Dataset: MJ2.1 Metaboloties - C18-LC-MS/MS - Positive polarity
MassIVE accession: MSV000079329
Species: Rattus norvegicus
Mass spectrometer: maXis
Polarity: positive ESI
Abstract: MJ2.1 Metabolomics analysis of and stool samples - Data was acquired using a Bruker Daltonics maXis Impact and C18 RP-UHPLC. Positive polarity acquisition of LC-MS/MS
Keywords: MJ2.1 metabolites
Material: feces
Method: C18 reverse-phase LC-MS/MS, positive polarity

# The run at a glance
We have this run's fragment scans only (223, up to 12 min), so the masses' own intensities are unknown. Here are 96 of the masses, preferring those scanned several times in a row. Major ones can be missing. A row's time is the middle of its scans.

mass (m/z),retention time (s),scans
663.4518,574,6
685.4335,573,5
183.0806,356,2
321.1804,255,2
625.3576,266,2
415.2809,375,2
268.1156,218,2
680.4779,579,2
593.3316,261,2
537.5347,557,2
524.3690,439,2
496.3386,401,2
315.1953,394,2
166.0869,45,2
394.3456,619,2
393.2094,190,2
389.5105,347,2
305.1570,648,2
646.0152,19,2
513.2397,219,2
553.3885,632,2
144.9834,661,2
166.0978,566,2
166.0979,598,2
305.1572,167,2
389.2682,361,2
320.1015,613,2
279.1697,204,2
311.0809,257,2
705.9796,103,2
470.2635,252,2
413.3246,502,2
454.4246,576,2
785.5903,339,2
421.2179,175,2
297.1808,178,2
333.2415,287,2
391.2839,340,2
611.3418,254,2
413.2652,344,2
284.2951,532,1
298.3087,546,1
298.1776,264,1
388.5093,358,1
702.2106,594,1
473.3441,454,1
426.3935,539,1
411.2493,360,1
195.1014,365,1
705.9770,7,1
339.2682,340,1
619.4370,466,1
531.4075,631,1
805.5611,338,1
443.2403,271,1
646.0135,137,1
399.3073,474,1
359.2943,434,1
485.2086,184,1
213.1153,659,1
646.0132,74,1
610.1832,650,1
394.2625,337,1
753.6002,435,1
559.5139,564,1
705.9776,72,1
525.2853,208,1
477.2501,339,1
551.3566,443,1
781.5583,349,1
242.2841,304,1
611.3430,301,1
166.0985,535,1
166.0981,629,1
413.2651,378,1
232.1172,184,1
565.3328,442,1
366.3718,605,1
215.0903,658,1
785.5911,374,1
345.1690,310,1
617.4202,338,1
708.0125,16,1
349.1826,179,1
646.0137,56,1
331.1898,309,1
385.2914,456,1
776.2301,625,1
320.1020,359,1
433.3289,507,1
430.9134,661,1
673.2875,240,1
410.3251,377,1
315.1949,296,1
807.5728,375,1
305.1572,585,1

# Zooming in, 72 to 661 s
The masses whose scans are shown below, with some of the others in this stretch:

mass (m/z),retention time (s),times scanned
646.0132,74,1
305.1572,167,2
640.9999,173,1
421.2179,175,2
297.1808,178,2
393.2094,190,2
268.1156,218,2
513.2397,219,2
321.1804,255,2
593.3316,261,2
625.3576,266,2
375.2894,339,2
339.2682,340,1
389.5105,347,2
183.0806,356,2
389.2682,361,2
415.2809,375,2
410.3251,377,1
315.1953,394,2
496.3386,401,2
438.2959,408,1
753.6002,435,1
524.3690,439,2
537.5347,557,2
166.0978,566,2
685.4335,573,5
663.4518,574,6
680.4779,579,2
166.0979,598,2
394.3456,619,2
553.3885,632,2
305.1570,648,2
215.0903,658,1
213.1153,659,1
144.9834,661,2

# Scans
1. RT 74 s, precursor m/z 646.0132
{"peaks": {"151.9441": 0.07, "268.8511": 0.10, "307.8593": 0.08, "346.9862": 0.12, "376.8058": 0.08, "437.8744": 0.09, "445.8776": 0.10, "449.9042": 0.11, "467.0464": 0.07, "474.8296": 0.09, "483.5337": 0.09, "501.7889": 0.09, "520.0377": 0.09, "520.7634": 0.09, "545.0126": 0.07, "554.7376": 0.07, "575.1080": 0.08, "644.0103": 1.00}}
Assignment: Likely inorganic or metal-containing ion. Estimated probability 0.65.

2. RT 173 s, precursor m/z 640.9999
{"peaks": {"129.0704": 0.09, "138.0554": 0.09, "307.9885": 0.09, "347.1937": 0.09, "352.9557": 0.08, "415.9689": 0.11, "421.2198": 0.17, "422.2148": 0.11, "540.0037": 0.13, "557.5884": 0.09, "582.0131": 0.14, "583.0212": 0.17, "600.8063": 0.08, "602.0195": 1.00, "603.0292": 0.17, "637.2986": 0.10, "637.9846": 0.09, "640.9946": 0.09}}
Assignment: Low-mass fragments fit 138.0554 C7H8NO2+, 129.0704 C10H9+. No formula scored well. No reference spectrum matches.

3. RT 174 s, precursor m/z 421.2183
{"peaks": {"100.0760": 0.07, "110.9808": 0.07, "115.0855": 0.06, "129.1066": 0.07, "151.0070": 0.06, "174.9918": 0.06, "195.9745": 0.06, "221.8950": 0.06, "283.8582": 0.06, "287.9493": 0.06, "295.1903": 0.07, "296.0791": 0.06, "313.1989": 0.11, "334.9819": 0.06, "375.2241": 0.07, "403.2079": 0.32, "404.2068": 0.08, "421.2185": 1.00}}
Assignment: Best ion formula, uncertain: C21H34NaO7+. This scan alone may not settle the call.

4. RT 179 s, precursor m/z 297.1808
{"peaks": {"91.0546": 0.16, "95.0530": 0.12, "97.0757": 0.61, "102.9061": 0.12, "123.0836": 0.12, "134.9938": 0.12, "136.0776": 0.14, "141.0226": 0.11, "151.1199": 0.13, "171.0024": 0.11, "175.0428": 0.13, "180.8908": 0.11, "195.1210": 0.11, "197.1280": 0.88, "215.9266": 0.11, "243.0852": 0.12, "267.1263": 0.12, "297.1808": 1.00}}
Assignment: Best ion formula, uncertain: C15H25N2O4+.

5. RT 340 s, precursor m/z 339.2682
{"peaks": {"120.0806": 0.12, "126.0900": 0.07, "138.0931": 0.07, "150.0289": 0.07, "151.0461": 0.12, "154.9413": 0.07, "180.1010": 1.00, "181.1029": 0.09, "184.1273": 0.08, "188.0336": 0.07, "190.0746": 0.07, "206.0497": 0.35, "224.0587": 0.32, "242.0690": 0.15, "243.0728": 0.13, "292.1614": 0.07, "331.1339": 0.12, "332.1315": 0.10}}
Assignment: Low-mass fragments fit 120.0806 C8H10N+. No formula scored well. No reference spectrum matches.

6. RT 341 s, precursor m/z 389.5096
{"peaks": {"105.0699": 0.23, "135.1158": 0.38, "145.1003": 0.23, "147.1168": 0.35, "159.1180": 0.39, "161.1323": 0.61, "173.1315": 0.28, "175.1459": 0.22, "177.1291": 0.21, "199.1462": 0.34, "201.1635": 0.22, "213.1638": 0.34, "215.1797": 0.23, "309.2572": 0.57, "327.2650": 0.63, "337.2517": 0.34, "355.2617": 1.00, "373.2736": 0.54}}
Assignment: Low-mass fragments fit 161.1323 C12H17+, 147.1168 C11H15+, 105.0699 C8H9+. No formula scored well. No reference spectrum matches.

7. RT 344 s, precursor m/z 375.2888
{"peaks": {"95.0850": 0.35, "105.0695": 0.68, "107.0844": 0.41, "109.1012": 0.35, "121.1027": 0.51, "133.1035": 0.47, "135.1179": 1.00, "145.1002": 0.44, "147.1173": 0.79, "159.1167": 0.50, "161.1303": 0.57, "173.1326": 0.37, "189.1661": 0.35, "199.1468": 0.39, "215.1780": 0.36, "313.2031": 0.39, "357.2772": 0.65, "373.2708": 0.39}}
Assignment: Ion formula C24H39O3+; adduct and structure open.

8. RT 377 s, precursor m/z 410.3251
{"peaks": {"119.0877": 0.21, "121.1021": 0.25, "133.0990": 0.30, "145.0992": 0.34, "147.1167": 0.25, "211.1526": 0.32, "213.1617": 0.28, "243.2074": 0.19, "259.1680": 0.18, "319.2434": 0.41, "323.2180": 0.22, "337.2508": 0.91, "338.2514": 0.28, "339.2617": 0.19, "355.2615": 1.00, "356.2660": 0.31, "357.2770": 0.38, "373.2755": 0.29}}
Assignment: Ion formula C24H44NO4+; adduct and structure open. Much of the strong signal is not assigned to this ion.

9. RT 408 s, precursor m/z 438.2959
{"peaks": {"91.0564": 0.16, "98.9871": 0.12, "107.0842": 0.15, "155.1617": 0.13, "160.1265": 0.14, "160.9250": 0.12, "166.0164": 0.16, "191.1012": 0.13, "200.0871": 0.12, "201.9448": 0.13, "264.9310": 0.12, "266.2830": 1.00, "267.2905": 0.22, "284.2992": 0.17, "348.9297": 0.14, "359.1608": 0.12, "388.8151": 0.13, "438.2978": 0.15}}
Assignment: No formula scored well. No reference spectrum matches.

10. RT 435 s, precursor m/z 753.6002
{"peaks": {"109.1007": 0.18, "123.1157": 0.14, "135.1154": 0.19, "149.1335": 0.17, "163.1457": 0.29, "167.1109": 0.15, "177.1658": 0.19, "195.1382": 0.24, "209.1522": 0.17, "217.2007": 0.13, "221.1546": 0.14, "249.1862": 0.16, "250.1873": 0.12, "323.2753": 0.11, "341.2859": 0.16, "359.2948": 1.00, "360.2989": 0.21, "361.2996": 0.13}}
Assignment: Ion formula C48H81O6+; adduct and structure open.

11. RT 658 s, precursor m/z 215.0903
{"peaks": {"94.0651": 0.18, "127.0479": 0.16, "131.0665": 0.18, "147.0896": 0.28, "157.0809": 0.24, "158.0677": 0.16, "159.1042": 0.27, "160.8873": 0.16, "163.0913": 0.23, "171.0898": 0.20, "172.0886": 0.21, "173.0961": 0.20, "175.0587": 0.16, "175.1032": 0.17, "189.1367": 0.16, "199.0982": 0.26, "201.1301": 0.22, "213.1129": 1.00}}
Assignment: Low-mass fragments fit 94.0651 C6H8N+. No formula scored well. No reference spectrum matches.

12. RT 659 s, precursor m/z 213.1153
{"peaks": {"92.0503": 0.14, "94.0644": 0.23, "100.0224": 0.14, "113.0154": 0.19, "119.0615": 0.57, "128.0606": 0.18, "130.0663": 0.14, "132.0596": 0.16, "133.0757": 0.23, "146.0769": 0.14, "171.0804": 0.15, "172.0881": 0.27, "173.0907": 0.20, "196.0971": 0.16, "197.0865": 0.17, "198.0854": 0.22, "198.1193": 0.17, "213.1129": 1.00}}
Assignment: Low-mass fragments fit 94.0644 C6H8N+, 92.0503 C6H6N+. No formula scored well. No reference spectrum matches.

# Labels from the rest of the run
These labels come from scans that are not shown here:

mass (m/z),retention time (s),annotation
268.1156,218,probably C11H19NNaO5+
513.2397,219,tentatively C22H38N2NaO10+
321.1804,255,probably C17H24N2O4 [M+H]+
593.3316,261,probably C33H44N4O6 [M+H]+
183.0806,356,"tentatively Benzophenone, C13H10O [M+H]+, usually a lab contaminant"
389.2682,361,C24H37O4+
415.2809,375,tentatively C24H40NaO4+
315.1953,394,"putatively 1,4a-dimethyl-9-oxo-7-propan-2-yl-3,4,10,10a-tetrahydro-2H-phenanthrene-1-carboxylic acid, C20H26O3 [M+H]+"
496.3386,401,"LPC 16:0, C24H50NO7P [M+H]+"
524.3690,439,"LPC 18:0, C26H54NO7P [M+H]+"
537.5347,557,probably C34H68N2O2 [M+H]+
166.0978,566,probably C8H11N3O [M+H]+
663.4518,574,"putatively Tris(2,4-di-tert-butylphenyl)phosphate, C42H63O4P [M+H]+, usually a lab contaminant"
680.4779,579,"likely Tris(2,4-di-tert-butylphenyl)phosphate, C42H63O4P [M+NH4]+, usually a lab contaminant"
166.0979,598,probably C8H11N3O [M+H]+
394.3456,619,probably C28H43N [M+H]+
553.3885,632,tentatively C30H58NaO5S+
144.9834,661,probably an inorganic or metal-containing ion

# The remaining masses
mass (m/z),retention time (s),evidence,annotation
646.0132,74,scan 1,probably an inorganic or metal-containing ion
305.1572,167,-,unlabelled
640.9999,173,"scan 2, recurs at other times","unlabelled (perhaps background, or a peak's tail)"
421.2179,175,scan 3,tentatively C21H34NaO7+
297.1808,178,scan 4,tentatively C15H25N2O4+
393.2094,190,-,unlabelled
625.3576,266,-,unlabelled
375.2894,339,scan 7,probably C24H39O3+
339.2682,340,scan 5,unlabelled
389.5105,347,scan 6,unlabelled
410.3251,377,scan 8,probably C24H44NO4+ (the spectrum may be mixed)
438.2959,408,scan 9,unlabelled
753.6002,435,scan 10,probably C48H81O6+
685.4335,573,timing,"probably [M+Na]+ of the molecule that gives 663.4518 (putatively Tris(2,4-di-tert-butylphenyl)phosphate), usually a lab contaminant"
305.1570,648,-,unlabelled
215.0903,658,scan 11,unlabelled
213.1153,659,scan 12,unlabelled

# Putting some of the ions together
- At 574 s, 2 masses probably come from one molecule, putatively Tris(2,4-di-tert-butylphenyl)phosphate (C42H63O4P), usually a lab contaminant: 663.4518 [M+H]+ and 685.4335 [M+Na]+.